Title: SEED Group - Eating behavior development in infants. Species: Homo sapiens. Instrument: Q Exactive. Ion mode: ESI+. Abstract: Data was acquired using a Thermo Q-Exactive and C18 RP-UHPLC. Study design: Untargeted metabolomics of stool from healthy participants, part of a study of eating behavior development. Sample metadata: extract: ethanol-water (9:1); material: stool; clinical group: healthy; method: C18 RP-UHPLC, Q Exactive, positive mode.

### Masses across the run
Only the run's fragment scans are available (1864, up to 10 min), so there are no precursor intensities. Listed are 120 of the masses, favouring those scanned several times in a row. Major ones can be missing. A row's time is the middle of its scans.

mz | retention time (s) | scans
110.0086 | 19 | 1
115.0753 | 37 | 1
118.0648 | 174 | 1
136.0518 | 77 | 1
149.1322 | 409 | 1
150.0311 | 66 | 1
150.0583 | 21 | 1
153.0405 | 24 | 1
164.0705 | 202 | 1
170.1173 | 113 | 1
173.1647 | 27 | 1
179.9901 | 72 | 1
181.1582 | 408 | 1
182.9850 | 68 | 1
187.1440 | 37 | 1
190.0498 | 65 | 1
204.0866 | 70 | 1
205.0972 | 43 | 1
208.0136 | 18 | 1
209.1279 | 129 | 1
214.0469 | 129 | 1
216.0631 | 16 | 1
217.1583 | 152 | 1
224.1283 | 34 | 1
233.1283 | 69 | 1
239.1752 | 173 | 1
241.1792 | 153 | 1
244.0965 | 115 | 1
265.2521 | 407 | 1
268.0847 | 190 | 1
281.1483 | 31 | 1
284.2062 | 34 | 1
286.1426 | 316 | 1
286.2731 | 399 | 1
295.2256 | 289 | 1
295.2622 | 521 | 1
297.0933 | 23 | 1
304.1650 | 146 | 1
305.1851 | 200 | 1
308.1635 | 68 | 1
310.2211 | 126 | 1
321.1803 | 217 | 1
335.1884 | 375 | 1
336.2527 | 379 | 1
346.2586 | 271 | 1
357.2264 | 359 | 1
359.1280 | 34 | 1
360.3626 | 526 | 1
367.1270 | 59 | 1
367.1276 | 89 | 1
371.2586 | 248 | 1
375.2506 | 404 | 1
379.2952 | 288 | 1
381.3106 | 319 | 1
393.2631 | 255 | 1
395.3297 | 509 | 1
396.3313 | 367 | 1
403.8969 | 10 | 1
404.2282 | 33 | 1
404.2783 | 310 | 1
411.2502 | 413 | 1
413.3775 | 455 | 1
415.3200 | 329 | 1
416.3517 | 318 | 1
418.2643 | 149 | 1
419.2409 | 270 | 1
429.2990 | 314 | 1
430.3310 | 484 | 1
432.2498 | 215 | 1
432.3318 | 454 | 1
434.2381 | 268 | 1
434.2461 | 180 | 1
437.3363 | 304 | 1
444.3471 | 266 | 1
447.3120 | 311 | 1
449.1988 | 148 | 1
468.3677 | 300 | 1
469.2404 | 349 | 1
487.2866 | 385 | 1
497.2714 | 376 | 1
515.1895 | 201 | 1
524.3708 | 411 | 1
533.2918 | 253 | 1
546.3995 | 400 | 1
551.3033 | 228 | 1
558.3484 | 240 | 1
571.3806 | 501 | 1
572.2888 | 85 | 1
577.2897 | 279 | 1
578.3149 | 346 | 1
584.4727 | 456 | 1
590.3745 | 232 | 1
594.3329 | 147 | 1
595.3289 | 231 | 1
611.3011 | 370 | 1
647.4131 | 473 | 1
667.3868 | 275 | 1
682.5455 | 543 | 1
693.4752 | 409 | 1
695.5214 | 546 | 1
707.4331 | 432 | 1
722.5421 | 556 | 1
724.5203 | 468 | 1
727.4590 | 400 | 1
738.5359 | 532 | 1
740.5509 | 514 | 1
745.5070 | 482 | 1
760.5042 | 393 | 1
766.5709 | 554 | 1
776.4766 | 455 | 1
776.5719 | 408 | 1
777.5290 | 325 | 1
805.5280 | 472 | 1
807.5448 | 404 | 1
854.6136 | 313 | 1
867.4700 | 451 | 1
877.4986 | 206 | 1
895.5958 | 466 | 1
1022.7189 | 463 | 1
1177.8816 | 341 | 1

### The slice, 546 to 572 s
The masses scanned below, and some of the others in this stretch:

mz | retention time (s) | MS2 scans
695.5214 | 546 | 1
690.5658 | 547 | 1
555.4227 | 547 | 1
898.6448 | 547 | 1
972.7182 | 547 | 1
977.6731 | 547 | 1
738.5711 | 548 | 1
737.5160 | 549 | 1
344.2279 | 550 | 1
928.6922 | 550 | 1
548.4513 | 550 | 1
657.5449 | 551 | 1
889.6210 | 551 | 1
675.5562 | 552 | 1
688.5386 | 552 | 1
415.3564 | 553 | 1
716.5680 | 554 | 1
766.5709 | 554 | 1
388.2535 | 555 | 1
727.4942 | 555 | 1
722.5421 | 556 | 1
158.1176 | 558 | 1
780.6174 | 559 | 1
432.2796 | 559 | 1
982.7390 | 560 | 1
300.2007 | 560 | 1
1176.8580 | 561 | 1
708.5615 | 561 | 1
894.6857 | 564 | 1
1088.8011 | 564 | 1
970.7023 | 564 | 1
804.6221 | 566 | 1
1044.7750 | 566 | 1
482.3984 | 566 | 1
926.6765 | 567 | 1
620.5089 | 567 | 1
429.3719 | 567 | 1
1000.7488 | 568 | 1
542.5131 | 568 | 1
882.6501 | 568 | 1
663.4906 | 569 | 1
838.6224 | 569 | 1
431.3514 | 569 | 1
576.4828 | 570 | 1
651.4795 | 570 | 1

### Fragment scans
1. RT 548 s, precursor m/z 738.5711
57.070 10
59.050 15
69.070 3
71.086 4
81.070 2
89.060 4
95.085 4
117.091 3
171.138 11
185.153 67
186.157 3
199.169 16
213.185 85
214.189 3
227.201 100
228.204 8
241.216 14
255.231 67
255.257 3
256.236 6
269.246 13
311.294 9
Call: By mass alone: 171.138 C10H19O2+, 59.050 C3H7O+, 57.070 C4H9+. Ranked ion formulas (unconfirmed): C39H80NO11+ 0.48.

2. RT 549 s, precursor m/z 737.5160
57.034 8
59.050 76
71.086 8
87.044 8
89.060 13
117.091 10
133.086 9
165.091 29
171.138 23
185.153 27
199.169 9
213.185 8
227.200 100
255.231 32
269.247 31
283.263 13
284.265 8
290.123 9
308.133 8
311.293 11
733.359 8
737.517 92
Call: By mass alone: 133.086 C6H13O3+, 89.060 C4H9O2+, 87.044 C4H7O2+, 71.086 C5H11+, 59.050 C3H7O+, 57.034 C3H5O+. Ranked ion formulas (unconfirmed): C42H73O10+ 0.21.

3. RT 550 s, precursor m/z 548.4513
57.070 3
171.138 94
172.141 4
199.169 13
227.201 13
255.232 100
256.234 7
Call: Ion formula C30H62NO7+; adduct and structure open. Likely class: Fatty Acyls.
Peak formulas, by exact mass: 171.138 = C10H19O2+; 199.169 = C12H23O2+; 227.201 = C14H27O2+; 255.232 = C16H31O2+

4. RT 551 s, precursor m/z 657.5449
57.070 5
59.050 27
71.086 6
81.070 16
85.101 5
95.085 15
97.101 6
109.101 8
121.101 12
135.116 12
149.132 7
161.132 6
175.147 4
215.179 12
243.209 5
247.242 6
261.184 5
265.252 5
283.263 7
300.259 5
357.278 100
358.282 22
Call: Tentative composition C42H73O5+. Another ion of the same compound would help confirm this.
Peak formulas, by exact mass: 57.070 = C4H9+; 59.050 = C3H7O+; 71.086 = C5H11+; 81.070 = C6H9+; 85.101 = C6H13+; 95.085 = C7H11+; 97.101 = C7H13+; 109.101 = C8H13+; 121.101 = C9H13+; 135.116 = C10H15+; 149.132 = C11H17+; 161.132 = C12H17+; 175.147 = C13H19+; 215.179 = C16H23+; 243.209 = C18H27+; 247.242 = C18H31+; 261.184 = C17H25O2+; 265.252 = C18H33O+; 283.263 = C18H35O2+; 357.278 = C24H37O2+

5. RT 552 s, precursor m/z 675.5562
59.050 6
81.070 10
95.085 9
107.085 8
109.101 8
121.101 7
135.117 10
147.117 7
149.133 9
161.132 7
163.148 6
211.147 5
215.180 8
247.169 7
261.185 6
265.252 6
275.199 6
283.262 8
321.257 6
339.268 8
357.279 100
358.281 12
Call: Ion formula C42H75O6+; adduct and structure open. Likely class: Steroids and steroid derivatives.
Peak formulas, by exact mass: 59.050 = C3H7O+; 81.070 = C6H9+; 95.085 = C7H11+; 107.085 = C8H11+; 109.101 = C8H13+; 121.101 = C9H13+; 135.117 = C10H15+; 147.117 = C11H15+; 149.133 = C11H17+; 161.132 = C12H17+; 163.148 = C12H19+; 211.147 = C16H19+; 215.180 = C16H23+; 247.169 = C16H23O2+; 261.185 = C17H25O2+; 265.252 = C18H33O+; 275.199 = C18H27O2+; 283.262 = C18H35O2+; 321.257 = C24H33+; 339.268 = C24H35O+; 357.279 = C24H37O2+

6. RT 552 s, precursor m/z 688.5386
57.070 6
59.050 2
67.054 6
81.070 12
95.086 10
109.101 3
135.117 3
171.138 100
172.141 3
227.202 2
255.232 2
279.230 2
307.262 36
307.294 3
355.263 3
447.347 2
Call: By mass alone: 95.086 C7H11+, 81.070 C6H9+, 67.054 C5H7+, 57.070 C4H9+.

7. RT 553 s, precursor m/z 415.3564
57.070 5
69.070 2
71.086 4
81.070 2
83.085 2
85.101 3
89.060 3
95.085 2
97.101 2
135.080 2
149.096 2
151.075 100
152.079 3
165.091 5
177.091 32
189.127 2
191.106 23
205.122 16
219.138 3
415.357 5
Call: Ion formula C28H47O2+; adduct and structure open.
Candidates for C28H46O2 [M+H]+, with the chance of each: CC(C)=CCCC(C)CCCC(C)CCCC1(C)CCc2cc(O)c(C)c(C)c2O1 15%; CC(C)=CCCC(C)CCCC(C)CCCC1(C)CCc2c(C)c(O)cc(C)c2O1 7%; none of these 78%
Peak formulas, by exact mass: 57.070 = C4H9+; 151.075 = C9H11O2+; 165.091 = C10H13O2+; 177.091 = C11H13O2+; 191.106 = C12H15O2+; 205.122 = C13H17O2+; 415.357 = C28H47O2+ precursor

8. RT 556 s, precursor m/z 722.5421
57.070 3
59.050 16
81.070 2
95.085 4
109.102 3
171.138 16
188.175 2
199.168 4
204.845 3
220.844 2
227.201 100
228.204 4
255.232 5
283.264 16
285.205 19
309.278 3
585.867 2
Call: By mass alone: 171.138 C10H19O2+, 59.050 C3H7O+. Ranked ion formulas (unconfirmed): C38H76NO11+ 0.21.

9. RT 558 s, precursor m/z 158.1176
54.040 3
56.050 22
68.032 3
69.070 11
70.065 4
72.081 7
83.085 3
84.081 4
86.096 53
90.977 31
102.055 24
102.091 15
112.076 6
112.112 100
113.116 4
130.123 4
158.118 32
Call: Ion C8H16NO2+, likely [M+H]+ of C8H15NO2; structure open. Likely class: Carboxylic acids and derivatives.
Candidates for C8H15NO2 [M+H]+, with the chance of each: 2-(ethenylamino)-4-methylpentanoic acid, C=CNC(CC(C)C)C(=O)O 7%; 2-methyl-4-(2-methylpropyl)-1,3-oxazolidin-5-one, CC(C)CC1NC(C)OC1=O 7%; none of these 86%
Peak formulas, by exact mass: 56.050 = C3H6N+; 69.070 = C5H9+; 72.081 = C4H10N+; 86.096 = C5H12N+; 102.055 = C4H8NO2+; 102.091 = C5H12NO+; 112.076 = C6H10NO+; 112.112 = C7H14N+; 130.123 = C7H16NO+; 158.118 = C8H16NO2+ precursor

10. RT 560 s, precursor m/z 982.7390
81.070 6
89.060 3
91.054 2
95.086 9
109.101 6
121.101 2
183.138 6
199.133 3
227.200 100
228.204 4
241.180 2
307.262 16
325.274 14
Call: By mass alone: 109.101 C8H13+, 95.086 C7H11+, 81.070 C6H9+.

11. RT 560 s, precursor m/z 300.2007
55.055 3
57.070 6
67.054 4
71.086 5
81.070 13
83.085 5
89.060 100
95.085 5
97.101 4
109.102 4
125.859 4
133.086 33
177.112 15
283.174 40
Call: Likely Hexaethylene glycol, OCCOCCOCCOCCOCCOCCO (C12H26O7, [M+NH4]+). Likely class: Organooxygen compounds.
Candidates for C12H26O7 [M+NH4]+, with the chance of each: Hexaethylene glycol, OCCOCCOCCOCCOCCOCCO 72%; none of these 28%
Peak formulas, by exact mass: 57.070 = C4H9+; 71.086 = C5H11+; 81.070 = C6H9+; 83.085 = C6H11+; 89.060 = C4H9O2+; 95.085 = C7H11+; 133.086 = C6H13O3+; 283.174 = C12H27O7+

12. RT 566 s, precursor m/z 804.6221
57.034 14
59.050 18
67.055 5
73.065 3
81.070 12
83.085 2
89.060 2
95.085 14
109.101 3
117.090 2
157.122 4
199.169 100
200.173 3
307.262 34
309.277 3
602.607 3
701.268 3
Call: By mass alone: 95.085 C7H11+, 81.070 C6H9+, 59.050 C3H7O+, 57.034 C3H5O+.

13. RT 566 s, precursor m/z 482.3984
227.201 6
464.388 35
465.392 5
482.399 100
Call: Tentative composition C32H52NO2+.
Peak formulas, by exact mass: 227.201 = C14H27O2+; 464.388 = C32H50NO+; 482.399 = C32H52NO2+ precursor

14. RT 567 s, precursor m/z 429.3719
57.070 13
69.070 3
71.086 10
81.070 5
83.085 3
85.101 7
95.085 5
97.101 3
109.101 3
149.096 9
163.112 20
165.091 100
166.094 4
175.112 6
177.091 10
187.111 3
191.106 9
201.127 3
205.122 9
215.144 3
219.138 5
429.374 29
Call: Ion formula C29H49O2+; adduct and structure open. Likely class: Prenol lipids.
Peak formulas, by exact mass: 57.070 = C4H9+; 71.086 = C5H11+; 81.070 = C6H9+; 85.101 = C6H13+; 95.085 = C7H11+; 149.096 = C10H13O+; 163.112 = C11H15O+; 165.091 = C10H13O2+; 175.112 = C12H15O+; 177.091 = C11H13O2+; 191.106 = C12H15O2+; 205.122 = C13H17O2+; 219.138 = C14H19O2+; 429.374 = C29H49O2+ precursor

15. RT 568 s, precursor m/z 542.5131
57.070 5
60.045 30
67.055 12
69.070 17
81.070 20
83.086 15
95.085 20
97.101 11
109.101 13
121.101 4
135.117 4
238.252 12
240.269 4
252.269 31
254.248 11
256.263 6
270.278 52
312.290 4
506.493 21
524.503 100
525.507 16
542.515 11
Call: Ion C33H68NO4+, likely [M+H]+ of C33H67NO4; structure open. Likely class: Sphingolipids.
Peak formulas, by exact mass: 57.070 = C4H9+; 60.045 = C2H6NO+; 67.055 = C5H7+; 69.070 = C5H9+; 81.070 = C6H9+; 83.086 = C6H11+; 95.085 = C7H11+; 97.101 = C7H13+; 109.101 = C8H13+; 135.117 = C10H15+; 238.252 = C16H32N+; 240.269 = C16H34N+; 252.269 = C17H34N+; 254.248 = C16H32NO+; 256.263 = C16H34NO+; 270.278 = C17H36NO+; 312.290 = C19H38NO2+; 506.493 = C33H64NO2+; 524.503 = C33H66NO3+; 542.515 = C33H68NO4+ precursor

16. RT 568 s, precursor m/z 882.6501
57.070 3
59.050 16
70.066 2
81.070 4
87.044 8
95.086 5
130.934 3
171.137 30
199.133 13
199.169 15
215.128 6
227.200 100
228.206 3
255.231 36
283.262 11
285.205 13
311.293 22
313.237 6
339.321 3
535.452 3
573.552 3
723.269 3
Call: By mass alone: 95.086 C7H11+, 87.044 C4H7O2+, 59.050 C3H7O+.

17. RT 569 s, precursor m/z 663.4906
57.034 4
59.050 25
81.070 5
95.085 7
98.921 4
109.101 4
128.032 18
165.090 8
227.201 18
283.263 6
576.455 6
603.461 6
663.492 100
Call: [M+Na]+ of C36H68N2O7; a weak lead is Topostin D (D640), CCCCCCCCCCCCCC(CC(=O)NCC(=O)NC(CO)C(=O)O)OC(=O)CCCCCCCCCCCC(C)C or something close to it. Likely class: Carboxylic acids and derivatives. A better scan would help confirm this.
Peak formulas, by exact mass: 57.034 = C3H5O+; 59.050 = C3H7O+; 81.070 = C6H9+; 95.085 = C7H11+; 109.101 = C8H13+; 128.032 = C3H7NNaO3+; 165.090 = C10H13O2+; 227.201 = C14H27O2+; 283.263 = C18H35O2+; 603.461 = C35H64NaO6+; 663.492 = C36H68N2NaO7+ precursor

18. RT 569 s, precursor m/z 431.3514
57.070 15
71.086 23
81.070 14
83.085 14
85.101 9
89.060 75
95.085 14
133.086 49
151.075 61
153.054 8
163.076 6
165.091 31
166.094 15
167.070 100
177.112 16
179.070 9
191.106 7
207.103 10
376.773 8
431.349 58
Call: By mass alone: 133.086 C6H13O3+, 95.085 C7H11+, 89.060 C4H9O2+, 85.101 C6H13+, 83.085 C6H11+, 81.070 C6H9+, 71.086 C5H11+, 57.070 C4H9+.

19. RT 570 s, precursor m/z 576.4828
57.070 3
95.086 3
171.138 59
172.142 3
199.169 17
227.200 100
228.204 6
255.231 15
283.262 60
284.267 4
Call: Tentative composition C32H66NO7+.
Peak formulas, by exact mass: 171.138 = C10H19O2+; 199.169 = C12H23O2+; 227.200 = C14H27O2+; 255.231 = C16H31O2+; 283.262 = C18H35O2+

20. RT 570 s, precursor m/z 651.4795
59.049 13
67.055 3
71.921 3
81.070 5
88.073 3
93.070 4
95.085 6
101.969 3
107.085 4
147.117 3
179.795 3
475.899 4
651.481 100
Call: By mass alone: 147.117 C11H15+, 107.085 C8H11+, 95.085 C7H11+, 93.070 C7H9+, 81.070 C6H9+, 67.055 C5H7+, 59.049 C3H7O+. Ranked ion formulas (unconfirmed): C36H68NaO8+ 0.25; C38H67O8+ 0.08.

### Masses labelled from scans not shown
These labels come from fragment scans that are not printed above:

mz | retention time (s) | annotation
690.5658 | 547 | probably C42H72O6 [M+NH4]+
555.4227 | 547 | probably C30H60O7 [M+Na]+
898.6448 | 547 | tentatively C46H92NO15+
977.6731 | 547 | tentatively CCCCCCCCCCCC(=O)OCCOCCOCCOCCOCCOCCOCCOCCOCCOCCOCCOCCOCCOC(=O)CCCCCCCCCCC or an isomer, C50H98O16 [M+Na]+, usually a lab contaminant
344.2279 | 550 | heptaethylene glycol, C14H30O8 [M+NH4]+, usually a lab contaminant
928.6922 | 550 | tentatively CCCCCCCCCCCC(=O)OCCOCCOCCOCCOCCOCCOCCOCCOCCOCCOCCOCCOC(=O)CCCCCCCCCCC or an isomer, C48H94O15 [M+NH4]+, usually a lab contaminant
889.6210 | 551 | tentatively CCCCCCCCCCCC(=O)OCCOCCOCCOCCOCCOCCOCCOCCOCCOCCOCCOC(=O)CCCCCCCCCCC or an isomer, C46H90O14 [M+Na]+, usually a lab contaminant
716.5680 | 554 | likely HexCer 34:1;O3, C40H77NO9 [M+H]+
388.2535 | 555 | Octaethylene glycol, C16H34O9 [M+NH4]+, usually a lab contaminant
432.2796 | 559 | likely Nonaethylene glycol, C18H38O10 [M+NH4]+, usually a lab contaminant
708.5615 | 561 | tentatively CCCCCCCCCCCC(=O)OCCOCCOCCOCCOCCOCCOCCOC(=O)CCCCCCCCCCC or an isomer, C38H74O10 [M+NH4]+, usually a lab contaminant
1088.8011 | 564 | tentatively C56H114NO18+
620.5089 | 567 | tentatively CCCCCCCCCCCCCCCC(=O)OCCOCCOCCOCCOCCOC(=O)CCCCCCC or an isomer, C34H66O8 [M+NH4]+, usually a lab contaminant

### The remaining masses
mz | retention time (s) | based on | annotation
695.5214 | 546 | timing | probably [M+Na]+ of the molecule that gives 690.5658 (C42H72O6)
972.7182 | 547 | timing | probably [M+NH4]+ of the molecule that gives 977.6731 (C50H98O16), usually a lab contaminant
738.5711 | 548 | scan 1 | unlabelled
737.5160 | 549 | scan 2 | unlabelled
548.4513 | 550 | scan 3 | C30H62NO7+
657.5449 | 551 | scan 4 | tentatively C42H73O5+
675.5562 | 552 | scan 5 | C42H75O6+
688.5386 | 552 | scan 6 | unlabelled
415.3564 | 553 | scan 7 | C28H47O2+
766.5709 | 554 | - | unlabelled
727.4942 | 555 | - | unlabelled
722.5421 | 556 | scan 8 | unlabelled
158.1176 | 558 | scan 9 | probably C8H15NO2 [M+H]+
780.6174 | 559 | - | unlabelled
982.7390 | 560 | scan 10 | unlabelled
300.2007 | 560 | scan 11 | likely Hexaethylene glycol, C12H26O7 [M+NH4]+, usually a lab contaminant
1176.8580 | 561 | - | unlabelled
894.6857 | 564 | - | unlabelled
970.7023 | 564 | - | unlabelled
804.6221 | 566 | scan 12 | unlabelled
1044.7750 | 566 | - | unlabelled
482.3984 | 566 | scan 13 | tentatively C32H52NO2+
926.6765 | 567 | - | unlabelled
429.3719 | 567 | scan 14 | C29H49O2+
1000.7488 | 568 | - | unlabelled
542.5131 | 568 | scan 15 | probably C33H67NO4 [M+H]+
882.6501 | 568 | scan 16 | unlabelled
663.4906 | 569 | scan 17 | tentatively Topostin D (D640) or an isomer, C36H68N2O7 [M+Na]+
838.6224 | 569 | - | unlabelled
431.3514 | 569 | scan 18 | unlabelled
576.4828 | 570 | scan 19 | tentatively C32H66NO7+
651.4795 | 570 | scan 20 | unlabelled

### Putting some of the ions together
- At 547 s, 2 masses probably come from one molecule, C42H72O6: 690.5658 [M+NH4]+ and 695.5214 [M+Na]+.
- At 547 s, 2 masses probably come from one molecule, tentatively CCCCCCCCCCCC(=O)OCCOCCOCCOCCOCCOCCOCCOCCOCCOCCOCCOCCOCCOC(=O)CCCCCCCCCCC or an isomer (C50H98O16), usually a lab contaminant: 977.6731 [M+Na]+ and 972.7182 [M+NH4]+.